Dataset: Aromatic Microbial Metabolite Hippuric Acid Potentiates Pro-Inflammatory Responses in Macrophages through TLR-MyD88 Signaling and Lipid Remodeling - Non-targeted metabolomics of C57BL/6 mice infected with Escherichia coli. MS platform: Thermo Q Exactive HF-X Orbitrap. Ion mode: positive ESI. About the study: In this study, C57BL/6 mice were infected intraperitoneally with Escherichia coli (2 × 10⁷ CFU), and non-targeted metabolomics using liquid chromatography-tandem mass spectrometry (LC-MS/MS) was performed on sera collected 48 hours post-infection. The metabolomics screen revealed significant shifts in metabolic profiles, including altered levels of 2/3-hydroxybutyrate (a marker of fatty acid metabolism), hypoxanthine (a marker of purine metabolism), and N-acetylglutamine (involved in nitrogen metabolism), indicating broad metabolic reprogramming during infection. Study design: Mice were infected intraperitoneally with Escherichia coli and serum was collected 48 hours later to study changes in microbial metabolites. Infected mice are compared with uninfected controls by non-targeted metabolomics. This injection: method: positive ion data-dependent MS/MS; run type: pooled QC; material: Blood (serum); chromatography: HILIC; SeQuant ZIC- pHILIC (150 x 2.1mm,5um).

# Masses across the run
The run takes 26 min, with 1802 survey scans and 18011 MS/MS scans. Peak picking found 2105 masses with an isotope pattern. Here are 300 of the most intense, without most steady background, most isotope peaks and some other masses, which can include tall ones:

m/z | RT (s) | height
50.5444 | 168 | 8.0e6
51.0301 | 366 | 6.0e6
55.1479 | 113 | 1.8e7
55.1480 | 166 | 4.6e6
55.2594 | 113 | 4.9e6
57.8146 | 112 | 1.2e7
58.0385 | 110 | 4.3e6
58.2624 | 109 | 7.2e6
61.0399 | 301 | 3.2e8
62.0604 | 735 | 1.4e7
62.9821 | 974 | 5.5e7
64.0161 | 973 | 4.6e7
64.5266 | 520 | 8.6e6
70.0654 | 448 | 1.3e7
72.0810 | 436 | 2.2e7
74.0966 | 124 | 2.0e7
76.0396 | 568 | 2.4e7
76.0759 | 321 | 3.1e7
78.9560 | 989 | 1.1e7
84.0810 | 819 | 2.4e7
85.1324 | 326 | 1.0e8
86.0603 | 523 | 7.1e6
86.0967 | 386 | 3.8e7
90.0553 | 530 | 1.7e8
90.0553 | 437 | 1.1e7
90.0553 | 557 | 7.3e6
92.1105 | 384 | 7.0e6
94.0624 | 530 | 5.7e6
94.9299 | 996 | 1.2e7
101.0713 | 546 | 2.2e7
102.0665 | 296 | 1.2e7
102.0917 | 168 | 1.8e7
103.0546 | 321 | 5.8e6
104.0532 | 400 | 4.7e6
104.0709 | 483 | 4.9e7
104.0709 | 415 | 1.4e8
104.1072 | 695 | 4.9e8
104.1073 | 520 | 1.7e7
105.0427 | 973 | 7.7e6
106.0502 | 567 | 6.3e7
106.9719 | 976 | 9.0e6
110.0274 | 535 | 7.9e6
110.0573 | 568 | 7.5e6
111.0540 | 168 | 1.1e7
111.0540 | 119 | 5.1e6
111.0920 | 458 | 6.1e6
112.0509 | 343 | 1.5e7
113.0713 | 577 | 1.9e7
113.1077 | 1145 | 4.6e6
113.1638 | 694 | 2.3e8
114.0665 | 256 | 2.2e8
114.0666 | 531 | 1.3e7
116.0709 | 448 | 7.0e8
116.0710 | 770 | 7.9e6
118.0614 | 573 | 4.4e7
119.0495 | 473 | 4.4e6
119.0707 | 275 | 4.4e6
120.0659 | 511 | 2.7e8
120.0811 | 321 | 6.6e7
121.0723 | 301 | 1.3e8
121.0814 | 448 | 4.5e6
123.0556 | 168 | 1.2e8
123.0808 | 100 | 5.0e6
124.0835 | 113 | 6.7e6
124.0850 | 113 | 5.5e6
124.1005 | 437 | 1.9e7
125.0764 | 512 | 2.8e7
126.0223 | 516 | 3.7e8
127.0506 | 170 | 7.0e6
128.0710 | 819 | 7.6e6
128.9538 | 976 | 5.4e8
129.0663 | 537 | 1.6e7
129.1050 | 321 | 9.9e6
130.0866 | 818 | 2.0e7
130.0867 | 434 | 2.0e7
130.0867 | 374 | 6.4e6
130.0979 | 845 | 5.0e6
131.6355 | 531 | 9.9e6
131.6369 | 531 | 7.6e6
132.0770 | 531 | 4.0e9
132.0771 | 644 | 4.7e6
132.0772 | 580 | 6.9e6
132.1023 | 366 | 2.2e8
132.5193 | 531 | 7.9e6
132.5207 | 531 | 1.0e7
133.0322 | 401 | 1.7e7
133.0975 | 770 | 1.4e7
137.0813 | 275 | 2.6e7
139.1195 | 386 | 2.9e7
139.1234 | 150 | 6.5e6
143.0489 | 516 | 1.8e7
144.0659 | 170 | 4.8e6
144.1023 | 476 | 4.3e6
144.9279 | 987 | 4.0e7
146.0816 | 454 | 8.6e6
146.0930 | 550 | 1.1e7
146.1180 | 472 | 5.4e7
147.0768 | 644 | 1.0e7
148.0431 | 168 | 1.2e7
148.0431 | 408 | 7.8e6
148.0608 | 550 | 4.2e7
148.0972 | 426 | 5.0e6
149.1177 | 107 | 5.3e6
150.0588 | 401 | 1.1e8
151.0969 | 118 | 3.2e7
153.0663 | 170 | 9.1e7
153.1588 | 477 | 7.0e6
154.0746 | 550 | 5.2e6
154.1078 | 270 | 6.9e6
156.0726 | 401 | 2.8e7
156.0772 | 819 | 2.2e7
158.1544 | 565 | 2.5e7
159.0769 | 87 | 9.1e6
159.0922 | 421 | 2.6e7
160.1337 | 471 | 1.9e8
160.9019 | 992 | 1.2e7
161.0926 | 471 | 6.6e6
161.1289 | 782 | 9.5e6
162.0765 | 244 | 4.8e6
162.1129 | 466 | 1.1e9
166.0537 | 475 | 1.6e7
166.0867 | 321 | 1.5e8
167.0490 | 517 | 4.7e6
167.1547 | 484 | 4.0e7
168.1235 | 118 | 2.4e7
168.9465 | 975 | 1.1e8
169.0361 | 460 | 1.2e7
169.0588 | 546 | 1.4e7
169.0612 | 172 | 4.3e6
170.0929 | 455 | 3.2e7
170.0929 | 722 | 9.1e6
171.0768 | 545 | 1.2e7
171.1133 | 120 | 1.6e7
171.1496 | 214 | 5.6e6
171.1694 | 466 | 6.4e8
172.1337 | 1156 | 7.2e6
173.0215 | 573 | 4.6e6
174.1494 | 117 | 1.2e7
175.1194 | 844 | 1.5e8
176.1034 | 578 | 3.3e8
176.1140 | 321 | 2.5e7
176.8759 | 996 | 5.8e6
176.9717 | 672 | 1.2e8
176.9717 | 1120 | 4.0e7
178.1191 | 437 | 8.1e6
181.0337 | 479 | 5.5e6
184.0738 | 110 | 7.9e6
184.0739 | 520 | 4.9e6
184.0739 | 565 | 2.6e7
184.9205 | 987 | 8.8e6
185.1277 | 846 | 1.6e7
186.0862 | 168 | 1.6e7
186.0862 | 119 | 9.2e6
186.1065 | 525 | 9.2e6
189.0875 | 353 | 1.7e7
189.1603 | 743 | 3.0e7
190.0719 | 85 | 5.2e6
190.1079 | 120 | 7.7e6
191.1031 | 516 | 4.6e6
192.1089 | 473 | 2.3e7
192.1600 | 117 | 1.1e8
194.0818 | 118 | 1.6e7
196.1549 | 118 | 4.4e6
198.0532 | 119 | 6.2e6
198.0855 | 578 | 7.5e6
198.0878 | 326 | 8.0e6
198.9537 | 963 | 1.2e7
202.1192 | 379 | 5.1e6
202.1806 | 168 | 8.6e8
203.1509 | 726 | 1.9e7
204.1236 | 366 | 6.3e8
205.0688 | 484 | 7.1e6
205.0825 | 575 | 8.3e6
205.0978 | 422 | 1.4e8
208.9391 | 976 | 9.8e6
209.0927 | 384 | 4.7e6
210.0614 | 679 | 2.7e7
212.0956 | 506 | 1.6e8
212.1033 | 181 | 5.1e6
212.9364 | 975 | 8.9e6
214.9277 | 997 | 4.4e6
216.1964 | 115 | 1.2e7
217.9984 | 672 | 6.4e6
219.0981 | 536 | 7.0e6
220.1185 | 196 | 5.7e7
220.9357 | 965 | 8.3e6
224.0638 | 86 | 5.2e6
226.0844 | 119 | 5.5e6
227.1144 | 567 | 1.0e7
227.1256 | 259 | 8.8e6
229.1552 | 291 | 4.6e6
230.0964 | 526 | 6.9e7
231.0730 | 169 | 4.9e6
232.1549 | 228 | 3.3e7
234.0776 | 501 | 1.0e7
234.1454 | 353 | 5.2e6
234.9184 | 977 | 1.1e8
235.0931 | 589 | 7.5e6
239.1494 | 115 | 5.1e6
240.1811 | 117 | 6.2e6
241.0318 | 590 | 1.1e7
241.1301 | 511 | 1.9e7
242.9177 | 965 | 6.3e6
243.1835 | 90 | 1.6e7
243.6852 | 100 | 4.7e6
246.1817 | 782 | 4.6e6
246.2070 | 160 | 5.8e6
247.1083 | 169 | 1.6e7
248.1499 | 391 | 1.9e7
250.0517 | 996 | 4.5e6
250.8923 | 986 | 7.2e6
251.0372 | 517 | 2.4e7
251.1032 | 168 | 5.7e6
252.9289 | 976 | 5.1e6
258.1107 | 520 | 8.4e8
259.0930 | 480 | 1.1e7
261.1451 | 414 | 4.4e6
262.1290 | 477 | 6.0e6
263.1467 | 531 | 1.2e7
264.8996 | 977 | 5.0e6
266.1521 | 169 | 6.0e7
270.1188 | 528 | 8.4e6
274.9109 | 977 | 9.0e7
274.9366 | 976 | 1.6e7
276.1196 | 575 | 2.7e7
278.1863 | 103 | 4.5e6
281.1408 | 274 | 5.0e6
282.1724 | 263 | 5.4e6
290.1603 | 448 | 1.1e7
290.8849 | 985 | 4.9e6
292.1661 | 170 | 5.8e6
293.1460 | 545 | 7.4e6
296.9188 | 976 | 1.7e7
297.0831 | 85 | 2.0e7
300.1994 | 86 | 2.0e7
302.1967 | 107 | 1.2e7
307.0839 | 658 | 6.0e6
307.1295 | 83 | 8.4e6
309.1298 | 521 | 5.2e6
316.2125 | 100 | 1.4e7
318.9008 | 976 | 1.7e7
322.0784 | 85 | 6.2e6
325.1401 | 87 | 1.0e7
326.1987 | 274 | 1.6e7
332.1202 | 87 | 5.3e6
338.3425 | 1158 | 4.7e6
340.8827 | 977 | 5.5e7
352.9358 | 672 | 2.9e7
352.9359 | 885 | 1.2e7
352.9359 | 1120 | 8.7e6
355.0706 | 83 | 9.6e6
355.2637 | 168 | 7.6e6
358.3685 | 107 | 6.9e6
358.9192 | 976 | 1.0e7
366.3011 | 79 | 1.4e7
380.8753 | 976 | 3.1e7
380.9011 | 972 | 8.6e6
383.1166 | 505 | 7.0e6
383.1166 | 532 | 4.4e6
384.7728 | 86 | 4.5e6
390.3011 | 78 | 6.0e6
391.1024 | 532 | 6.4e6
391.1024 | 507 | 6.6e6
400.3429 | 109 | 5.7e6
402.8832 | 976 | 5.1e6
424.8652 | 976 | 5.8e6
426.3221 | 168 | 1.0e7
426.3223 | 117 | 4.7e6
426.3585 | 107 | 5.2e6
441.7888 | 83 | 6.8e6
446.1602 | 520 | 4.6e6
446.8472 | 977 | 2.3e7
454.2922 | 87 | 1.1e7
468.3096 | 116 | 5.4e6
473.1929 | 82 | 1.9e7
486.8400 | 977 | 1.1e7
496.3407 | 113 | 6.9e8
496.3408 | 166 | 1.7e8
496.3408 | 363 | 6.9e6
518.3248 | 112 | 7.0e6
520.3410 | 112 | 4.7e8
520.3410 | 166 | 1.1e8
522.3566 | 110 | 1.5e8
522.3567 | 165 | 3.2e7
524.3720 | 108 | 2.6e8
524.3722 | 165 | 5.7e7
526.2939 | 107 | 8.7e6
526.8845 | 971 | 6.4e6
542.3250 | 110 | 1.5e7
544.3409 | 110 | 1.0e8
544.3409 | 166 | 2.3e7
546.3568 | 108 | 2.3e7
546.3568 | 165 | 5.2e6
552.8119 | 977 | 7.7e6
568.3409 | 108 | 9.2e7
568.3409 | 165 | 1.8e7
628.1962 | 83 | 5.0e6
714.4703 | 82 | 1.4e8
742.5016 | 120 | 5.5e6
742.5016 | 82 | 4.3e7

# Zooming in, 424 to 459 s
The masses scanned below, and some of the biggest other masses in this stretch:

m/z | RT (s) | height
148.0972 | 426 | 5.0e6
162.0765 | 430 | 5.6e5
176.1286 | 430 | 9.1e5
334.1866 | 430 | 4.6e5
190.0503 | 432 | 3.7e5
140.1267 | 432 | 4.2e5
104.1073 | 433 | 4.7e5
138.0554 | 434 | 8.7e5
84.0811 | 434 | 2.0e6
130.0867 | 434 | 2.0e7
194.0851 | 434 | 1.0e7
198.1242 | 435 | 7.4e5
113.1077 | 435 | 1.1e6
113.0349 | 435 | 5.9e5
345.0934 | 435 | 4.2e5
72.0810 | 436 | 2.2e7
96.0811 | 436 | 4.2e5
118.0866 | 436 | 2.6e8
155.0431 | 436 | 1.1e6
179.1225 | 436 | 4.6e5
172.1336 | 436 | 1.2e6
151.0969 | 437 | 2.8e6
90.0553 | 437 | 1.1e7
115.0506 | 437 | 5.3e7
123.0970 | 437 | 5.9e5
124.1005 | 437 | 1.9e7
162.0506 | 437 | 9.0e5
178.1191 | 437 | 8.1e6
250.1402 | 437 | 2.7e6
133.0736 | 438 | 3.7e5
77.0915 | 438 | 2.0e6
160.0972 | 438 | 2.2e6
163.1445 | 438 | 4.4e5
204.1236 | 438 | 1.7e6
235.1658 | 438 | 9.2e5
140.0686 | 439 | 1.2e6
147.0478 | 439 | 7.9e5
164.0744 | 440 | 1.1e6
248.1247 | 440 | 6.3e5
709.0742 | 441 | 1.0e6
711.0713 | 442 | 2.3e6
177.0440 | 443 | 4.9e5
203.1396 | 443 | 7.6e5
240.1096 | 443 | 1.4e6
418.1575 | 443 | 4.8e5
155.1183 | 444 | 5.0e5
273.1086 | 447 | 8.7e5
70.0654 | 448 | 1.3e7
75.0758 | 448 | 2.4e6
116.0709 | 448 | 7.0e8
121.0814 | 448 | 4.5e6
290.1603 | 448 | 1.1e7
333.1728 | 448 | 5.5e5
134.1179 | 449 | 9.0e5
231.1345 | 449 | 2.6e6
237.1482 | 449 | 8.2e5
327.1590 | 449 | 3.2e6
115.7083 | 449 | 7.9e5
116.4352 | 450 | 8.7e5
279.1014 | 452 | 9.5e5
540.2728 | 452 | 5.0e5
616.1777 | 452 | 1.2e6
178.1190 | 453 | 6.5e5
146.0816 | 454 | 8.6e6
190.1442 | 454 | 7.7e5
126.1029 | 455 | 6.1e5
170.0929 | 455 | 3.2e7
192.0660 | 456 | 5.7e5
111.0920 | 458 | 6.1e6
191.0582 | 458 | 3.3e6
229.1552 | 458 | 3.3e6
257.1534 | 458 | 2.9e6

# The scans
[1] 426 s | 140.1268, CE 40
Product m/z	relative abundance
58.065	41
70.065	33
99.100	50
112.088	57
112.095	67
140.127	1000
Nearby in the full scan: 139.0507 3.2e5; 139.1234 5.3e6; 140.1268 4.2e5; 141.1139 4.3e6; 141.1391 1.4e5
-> Ion formula C8H15N2+; adduct and structure open. The selected precursor is its M+1 isotope peak.

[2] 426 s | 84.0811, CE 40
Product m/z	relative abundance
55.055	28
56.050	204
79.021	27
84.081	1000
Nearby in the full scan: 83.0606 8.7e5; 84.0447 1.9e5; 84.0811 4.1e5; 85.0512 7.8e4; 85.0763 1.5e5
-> Ion formula C5H10N+; adduct and structure open. Possibly formed in the source. Estimated probability 1.00.
Peak formulas, by exact mass:
- 55.055 C4H7+
- 56.050 C3H6N+
- 84.081 C5H10N+ precursor

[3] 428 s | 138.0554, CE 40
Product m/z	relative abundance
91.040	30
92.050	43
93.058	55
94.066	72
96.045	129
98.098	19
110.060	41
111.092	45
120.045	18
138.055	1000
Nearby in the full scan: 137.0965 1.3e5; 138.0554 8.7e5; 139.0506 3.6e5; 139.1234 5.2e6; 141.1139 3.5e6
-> Ion formula C7H8NO2+; adduct and structure open. Possibly formed in the source. Estimated probability 1.00.
Peak formulas, by exact mass:
- 92.050 C6H6N+
- 93.058 C6H7N+•
- 94.066 C6H8N+
- 96.045 C5H6NO+
- 110.060 C6H8NO+
- 120.045 C7H6NO+
- 138.055 C7H8NO2+ precursor

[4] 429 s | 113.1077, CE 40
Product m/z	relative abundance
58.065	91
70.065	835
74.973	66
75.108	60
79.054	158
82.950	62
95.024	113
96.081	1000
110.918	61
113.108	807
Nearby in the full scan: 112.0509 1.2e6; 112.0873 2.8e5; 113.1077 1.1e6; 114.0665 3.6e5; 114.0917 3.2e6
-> Ion C6H13N2+, likely [M+H]+ of C6H12N2; structure open. Estimated probability 0.94.
Peak formulas, by exact mass:
- 58.065 C3H8N+
- 70.065 C4H8N+
- 96.081 C6H10N+
- 113.108 C6H13N2+ precursor

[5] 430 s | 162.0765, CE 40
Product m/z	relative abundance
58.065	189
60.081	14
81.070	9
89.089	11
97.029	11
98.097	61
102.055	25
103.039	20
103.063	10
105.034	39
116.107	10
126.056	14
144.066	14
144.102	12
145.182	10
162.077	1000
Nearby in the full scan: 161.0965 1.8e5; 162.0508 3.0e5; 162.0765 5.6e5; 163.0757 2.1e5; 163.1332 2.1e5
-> Ion formula C6H12NO4+; adduct and structure open. Estimated probability 1.00.
Peak formulas, by exact mass:
- 58.065 C3H8N+
- 60.081 C3H10N+
- 97.029 C5H5O2+
- 102.055 C4H8NO2+
- 103.039 C4H7O3+
- 126.056 C6H8NO2+
- 144.066 C6H10NO3+
- 162.077 C6H12NO4+ precursor

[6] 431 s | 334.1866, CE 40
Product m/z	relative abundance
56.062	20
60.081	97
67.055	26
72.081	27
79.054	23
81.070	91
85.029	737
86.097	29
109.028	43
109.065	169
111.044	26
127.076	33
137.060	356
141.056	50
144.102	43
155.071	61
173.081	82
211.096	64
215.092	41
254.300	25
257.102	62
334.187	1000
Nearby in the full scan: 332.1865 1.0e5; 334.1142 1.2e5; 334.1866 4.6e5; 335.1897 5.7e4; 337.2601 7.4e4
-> Tentatively the lipid CAR 8:1;O3 (C15H27NO7, [M+H]+). Estimated probability 0.86.
Peak formulas, by exact mass:
- 60.081 C3H10N+
- 81.070 C6H9+
- 85.029 C4H5O2+
- 109.028 C6H5O2+
- 109.065 C7H9O+
- 127.076 C7H11O2+
- 137.060 C8H9O2+
- 141.056 C7H9O3+
- 144.102 C7H14NO2+
- 155.071 C8H11O3+
- 173.081 C8H13O4+
- 215.092 C10H15O5+
- 257.102 C12H17O6+
- 334.187 C15H28NO7+ precursor

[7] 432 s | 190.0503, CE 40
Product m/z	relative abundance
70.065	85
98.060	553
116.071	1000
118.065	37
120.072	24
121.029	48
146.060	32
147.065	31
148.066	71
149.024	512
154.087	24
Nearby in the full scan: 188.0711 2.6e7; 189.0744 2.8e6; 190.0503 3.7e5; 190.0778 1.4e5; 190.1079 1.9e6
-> Best ion formula, uncertain: C10H8NO3+. The spectrum may be mixed.

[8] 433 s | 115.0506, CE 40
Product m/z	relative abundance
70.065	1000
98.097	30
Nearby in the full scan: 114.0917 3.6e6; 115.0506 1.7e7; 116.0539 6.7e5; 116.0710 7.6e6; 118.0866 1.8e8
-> Ion formula C4H7N2O2+; adduct and structure open. A better scan would help confirm this. Some main peaks are unassigned, so the spectrum may be mixed.

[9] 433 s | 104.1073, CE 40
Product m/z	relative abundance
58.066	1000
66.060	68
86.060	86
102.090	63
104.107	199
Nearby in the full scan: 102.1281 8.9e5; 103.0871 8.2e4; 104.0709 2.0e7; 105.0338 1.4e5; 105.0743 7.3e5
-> Ion formula C5H14NO+; adduct and structure open. Estimated probability 0.98.
Peak formulas, by exact mass:
- 58.066 C3H8N+
- 104.107 C5H14NO+ precursor

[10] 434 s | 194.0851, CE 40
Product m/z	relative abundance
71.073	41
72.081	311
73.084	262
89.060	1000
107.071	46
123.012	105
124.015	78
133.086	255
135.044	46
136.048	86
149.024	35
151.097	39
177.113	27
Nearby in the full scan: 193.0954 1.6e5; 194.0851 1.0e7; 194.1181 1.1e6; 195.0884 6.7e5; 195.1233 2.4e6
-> Ion formula C7H16NO3S+; adduct and structure open. Estimated probability 0.90.
Peak formulas, by exact mass:
- 72.081 C4H10N+
- 89.060 C4H9O2+
- 107.071 C4H11O3+
- 123.012 C3H7O3S+
- 133.086 C6H13O3+

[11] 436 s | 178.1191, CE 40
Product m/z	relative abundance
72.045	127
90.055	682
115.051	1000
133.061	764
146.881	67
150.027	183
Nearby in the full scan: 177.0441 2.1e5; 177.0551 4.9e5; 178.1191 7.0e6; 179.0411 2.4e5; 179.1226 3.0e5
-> Ion C6H16N3O3+, likely [M+NH4]+ of C6H12N2O3; structure open. Estimated probability 0.70.
Peak formulas, by exact mass:
- 72.045 C3H6NO+
- 90.055 C3H8NO2+
- 115.051 C4H7N2O2+
- 133.061 C4H9N2O3+
Chance of each structure for C6H12N2O3 [M+NH4]+:
- alanyl-L-alanine, CC(N)C(=O)NC(C)C(=O)O, p=0.34
- beta-Ala-Ala, CC(NC(=O)CCN)C(=O)O, p=0.03
- other, p=0.63

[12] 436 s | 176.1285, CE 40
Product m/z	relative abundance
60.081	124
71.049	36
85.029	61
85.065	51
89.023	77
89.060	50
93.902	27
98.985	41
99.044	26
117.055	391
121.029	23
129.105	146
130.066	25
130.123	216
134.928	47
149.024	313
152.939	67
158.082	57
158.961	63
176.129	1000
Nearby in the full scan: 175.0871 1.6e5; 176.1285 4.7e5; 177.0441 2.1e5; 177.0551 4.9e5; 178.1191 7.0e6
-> Ion formula C8H18NO3+; adduct and structure open. Estimated probability 0.99.
Peak formulas, by exact mass:
- 60.081 C3H10N+
- 71.049 C4H7O+
- 85.029 C4H5O2+
- 85.065 C5H9O+
- 89.023 C3H5O3+
- 89.060 C4H9O2+
- 99.044 C5H7O2+
- 117.055 C5H9O3+
- 130.123 C7H16NO+
- 176.129 C8H18NO3+ precursor

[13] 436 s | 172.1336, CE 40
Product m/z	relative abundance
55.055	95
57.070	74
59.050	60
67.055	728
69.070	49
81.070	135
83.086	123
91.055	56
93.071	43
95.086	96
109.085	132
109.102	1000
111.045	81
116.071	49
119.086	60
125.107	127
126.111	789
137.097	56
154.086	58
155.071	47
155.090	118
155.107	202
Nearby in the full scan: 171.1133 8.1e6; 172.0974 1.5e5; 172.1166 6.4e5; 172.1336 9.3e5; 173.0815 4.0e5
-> Ion formula C9H18NO2+; adduct and structure open. Estimated probability 1.00.
Peak formulas, by exact mass:
- 55.055 C4H7+
- 57.070 C4H9+
- 59.050 C3H7O+
- 67.055 C5H7+
- 69.070 C5H9+
- 81.070 C6H9+
- 83.086 C6H11+
- 91.055 C7H7+
- 93.071 C7H9+
- 95.086 C7H11+
- 109.102 C8H13+
- 119.086 C9H11+
- 137.097 C9H13O+
- 155.107 C9H15O2+

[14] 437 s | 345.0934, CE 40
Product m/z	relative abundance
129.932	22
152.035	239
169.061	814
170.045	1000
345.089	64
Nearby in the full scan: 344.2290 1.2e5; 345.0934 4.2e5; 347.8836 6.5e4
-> Losses from the precursor: C6H8O6 to 169.061. Candidate ion formulas, none certain: C13H17N2O9+, score 0.82. Top candidate: [M+H]+ of C13H16N2O9. If C13H17N2O9+: assigned product ions: 170.045 C7H8NO4+, 169.061 C7H9N2O3+, 152.035 C7H6NO3+. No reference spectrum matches.

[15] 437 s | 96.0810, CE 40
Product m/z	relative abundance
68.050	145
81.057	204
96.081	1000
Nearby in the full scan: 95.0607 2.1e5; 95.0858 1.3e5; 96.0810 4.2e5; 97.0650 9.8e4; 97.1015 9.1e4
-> Ion formula C6H10N+; adduct and structure open. Estimated probability 1.00.
Peak formulas, by exact mass:
- 68.050 C4H6N+
- 96.081 C6H10N+ precursor
Chance of each structure for C6H9N [M+H]+:
- 2,5-Dimethyl-1H-pyrrole, Cc1ccc(C)[nH]1, p=0.14
- other, p=0.86

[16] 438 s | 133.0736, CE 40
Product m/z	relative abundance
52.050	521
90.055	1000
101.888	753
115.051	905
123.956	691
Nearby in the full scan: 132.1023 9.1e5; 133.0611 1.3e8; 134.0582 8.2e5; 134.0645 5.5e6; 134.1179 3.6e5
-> Best ion formula, uncertain: C6H10N2Na+. Another ion of the same compound would help confirm this. Some main peaks are unassigned, so the spectrum may be mixed. The spectrum may be mixed.

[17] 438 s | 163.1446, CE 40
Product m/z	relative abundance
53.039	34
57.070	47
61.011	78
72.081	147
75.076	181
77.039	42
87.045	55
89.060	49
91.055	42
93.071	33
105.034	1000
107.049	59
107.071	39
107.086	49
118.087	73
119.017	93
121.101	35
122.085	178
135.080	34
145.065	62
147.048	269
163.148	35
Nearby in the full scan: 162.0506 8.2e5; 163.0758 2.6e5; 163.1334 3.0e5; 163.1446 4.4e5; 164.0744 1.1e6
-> Fragments with one fitting formula: 118.087 C5H12NO2+, 72.081 C4H10N+. Formula: undetermined. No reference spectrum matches. The spectrum may be mixed.

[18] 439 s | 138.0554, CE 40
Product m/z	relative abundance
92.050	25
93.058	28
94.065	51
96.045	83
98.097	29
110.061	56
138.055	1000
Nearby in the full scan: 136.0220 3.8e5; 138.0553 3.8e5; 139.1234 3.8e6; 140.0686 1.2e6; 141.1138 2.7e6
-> Ion formula C7H8NO2+; adduct and structure open. Estimated probability 1.00.
Peak formulas, by exact mass:
- 92.050 C6H6N+
- 93.058 C6H7N+•
- 94.065 C6H8N+
- 96.045 C5H6NO+
- 110.061 C6H8NO+
- 138.055 C7H8NO2+ precursor

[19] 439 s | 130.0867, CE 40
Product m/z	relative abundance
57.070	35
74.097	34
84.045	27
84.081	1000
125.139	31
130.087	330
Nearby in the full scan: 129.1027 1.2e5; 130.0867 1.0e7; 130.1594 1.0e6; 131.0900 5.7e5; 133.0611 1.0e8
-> Ion C6H12NO2+, likely [M+H]+ of C6H11NO2; structure open. Estimated probability 0.84.
Peak formulas, by exact mass:
- 84.081 C5H10N+
- 130.087 C6H12NO2+ precursor
Chance of each structure for C6H11NO2 [M+H]+:
- cycloleucine, NC1(C(=O)O)CCCC1, p=0.36
- other, p=0.64

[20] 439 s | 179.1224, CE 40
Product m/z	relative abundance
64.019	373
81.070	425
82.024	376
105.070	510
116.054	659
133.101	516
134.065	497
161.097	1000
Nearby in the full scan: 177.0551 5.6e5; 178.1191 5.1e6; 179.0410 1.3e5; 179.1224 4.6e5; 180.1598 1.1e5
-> Ion formula C6H16N3O3+; adduct and structure open. The selected precursor is its M+1 isotope peak.

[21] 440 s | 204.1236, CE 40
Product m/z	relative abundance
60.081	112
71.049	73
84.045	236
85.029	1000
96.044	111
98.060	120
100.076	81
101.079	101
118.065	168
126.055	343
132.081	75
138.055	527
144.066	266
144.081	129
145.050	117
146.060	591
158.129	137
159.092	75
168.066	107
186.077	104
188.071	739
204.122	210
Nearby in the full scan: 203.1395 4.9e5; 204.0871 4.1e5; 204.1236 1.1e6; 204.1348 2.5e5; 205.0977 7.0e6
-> Ion formula C9H18NO4+; adduct and structure open. Estimated probability 1.00.
Peak formulas, by exact mass:
- 60.081 C3H10N+
- 71.049 C4H7O+
- 84.045 C4H6NO+
- 85.029 C4H5O2+
- 96.044 C5H6NO+
- 98.060 C5H8NO+
- 100.076 C5H10NO+
- 118.065 C8H8N+
- 126.055 C6H8NO2+
- 132.081 C9H10N+
- 138.055 C7H8NO2+
- 144.066 C6H10NO3+
- 145.050 C6H9O4+
- 204.122 C9H18NO4+ precursor
Chance of each structure:
- Acetylcarnitine, CC(=O)OC(CC(=O)O)C[N+](C)(C)C as [M+H]+, p=0.11
- 4-acetyloxy-4-oxo-1-(trimethylazaniumyl)butan-2-olate, CC(=O)OC(=O)CC([O-])C[N+](C)(C)C as [M+H]+, p=0.03
- other, p=0.86

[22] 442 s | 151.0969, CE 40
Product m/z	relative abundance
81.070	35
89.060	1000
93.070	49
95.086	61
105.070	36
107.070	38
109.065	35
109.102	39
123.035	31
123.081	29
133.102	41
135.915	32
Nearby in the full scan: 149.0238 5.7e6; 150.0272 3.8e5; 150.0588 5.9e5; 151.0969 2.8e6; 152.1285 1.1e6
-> Ion C6H15O4+, likely [M+H]+ of C6H14O4; structure open. Estimated probability 0.99.
Peak formulas, by exact mass:
- 89.060 C4H9O2+
Chance of each structure for C6H14O4 [M+H]+:
- Triethylene glycol, OCCOCCOCCO, p=0.51
- other, p=0.49

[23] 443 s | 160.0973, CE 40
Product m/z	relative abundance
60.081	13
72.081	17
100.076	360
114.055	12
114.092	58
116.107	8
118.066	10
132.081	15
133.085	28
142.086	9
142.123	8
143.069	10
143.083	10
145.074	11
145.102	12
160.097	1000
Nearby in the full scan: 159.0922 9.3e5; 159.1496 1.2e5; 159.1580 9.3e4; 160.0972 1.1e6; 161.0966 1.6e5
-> Ion formula C7H14NO3+; adduct and structure open. Estimated probability 0.99.
Peak formulas, by exact mass:
- 72.081 C4H10N+
- 100.076 C5H10NO+
- 114.092 C6H12NO+
- 160.097 C7H14NO3+ precursor

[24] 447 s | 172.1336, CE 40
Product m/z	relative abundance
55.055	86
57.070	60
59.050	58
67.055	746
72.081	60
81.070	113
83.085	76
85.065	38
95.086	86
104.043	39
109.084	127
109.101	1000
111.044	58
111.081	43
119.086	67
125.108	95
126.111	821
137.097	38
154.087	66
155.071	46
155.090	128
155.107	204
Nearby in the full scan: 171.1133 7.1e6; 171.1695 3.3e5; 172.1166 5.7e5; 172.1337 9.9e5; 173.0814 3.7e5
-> Ion formula C9H18NO2+; adduct and structure open. Estimated probability 1.00.
Peak formulas, by exact mass:
- 55.055 C4H7+
- 57.070 C4H9+
- 59.050 C3H7O+
- 67.055 C5H7+
- 81.070 C6H9+
- 83.085 C6H11+
- 95.086 C7H11+
- 109.101 C8H13+
- 111.081 C7H11O+
- 119.086 C9H11+
- 155.107 C9H15O2+

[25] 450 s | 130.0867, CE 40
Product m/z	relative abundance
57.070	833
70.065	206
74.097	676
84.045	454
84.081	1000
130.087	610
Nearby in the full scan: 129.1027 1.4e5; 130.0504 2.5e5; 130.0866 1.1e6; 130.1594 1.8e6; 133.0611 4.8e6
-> Ion C6H12NO2+, likely [M+H]+ of C6H11NO2; structure open. Estimated probability 0.93.
Peak formulas, by exact mass:
- 57.070 C4H9+
- 70.065 C4H8N+
- 74.097 C4H12N+
- 84.045 C4H6NO+
- 84.081 C5H10N+
- 130.087 C6H12NO2+ precursor
Chance of each structure for C6H11NO2 [M+H]+:
- Pipecolic acid, O=C(O)C1CCCCN1, p=0.20
- cycloleucine, NC1(C(=O)O)CCCC1, p=0.04
- 2-imino-3-methylpentanoic acid, CCC(C)C(=N)C(=O)O, p=0.04
- N-(2-methylpropyl)-2-oxoacetamide, CC(C)CNC(=O)C=O, p=0.03
- other, p=0.69

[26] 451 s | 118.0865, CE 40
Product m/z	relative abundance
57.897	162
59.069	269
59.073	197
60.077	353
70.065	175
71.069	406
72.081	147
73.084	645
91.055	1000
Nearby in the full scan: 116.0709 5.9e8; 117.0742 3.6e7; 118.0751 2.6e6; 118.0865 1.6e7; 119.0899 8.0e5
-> Best ion formula, uncertain: C5H12NO2+. Some main peaks are unassigned, so the spectrum may be mixed.

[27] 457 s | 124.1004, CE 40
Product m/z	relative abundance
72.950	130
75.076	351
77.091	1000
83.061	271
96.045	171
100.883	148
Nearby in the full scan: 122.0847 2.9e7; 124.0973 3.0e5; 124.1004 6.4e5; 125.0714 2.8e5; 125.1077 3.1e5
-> Fragments with one fitting formula: 83.061 C4H7N2+. Formula: undetermined. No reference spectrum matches.

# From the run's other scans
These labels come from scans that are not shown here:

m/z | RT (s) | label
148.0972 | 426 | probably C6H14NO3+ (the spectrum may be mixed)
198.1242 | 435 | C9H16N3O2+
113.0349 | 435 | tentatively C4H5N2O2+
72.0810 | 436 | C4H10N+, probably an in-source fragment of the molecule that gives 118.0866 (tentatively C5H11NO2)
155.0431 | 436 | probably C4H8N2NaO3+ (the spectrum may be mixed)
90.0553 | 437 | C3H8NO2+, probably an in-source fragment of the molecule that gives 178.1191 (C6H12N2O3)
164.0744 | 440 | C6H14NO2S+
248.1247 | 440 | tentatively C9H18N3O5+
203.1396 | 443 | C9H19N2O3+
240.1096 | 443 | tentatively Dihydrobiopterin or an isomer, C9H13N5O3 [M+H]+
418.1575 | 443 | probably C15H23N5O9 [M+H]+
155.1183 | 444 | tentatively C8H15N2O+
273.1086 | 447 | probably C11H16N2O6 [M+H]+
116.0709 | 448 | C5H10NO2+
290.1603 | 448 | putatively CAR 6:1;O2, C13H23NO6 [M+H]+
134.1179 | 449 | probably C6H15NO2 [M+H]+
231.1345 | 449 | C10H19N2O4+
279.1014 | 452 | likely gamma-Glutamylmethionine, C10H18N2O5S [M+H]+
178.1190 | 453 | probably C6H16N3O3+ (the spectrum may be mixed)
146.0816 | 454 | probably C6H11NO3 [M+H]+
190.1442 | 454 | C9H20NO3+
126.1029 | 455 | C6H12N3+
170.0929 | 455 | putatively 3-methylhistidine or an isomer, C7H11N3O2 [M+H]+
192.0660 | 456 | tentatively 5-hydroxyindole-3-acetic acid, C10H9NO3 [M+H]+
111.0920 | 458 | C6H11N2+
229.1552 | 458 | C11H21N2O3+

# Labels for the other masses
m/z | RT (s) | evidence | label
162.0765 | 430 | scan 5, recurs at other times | C6H12NO4+ (perhaps background, or a peak's tail)
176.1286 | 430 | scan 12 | C8H18NO3+
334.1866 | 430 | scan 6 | tentatively CAR 8:1;O3, C15H27NO7 [M+H]+
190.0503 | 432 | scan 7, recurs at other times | tentatively C10H8NO3+ (the spectrum may be mixed) (perhaps background, or a peak's tail)
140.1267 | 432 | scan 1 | perhaps an isotope peak of C8H15N2+
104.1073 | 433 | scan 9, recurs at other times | C5H14NO+ (perhaps background, or a peak's tail)
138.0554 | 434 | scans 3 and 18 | C7H8NO2+
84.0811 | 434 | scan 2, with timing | C5H10N+, probably an in-source fragment of the molecule that gives 130.0867 (C6H11NO2)
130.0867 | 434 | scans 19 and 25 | probably C6H11NO2 [M+H]+
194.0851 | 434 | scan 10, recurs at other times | C7H16NO3S+ (perhaps background, or a peak's tail)
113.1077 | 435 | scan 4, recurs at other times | probably C6H12N2 [M+H]+ (perhaps background, or a peak's tail)
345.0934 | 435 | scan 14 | not assigned
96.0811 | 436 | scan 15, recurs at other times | C6H10N+ (perhaps background, or a peak's tail)
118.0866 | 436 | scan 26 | tentatively C5H12NO2+ (the spectrum may be mixed), which with 140.0686, 162.0506, 235.1658 and 72.0810 fits [M+H]+ of C5H11NO2
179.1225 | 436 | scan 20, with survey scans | probably an isotope peak of 178.1191
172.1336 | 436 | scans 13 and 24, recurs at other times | C9H18NO2+ (perhaps background, or a peak's tail)
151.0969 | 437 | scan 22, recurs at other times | probably C6H14O4 [M+H]+ (perhaps background, or a peak's tail)
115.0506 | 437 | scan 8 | probably C4H7N2O2+ (the spectrum may be mixed)
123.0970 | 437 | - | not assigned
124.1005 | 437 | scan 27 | not assigned
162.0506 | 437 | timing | probably [M+2Na-H]+ of the molecule that gives 118.0866 (tentatively C5H11NO2)
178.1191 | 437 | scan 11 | probably C6H12N2O3 [M+NH4]+
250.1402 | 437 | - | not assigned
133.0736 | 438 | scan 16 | tentatively C6H10N2Na+ (the spectrum may be mixed)
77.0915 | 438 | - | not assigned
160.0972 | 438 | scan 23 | C7H14NO3+
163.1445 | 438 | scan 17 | not assigned
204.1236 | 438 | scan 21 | C9H18NO4+
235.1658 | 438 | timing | probably [2M+H]+ of the molecule that gives 118.0866 (tentatively C5H11NO2)
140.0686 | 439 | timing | probably [M+Na]+ of the molecule that gives 118.0866 (tentatively C5H11NO2)
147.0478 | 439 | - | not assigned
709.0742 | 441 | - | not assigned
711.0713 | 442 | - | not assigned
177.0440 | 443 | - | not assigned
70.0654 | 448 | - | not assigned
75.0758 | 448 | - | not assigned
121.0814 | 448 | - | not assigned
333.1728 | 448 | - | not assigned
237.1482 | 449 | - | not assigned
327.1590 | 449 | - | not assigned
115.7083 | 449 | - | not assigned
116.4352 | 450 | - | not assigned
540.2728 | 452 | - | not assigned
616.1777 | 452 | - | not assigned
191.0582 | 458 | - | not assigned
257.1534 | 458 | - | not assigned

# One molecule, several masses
- At 434 s, 2 masses probably come from one molecule, C6H11NO2: 130.0867 [M+H]+ and 84.0811 fragment.
- At 436 s, 5 masses probably come from one molecule, C5H11NO2: 118.0866 [M+H]+, 140.0686 [M+Na]+, 162.0506 [M+2Na-H]+, 235.1658 [2M+H]+ and 72.0810 fragment.
- At 437 s, 2 masses probably come from one molecule, C6H12N2O3: 178.1191 [M+NH4]+ and 90.0553 fragment.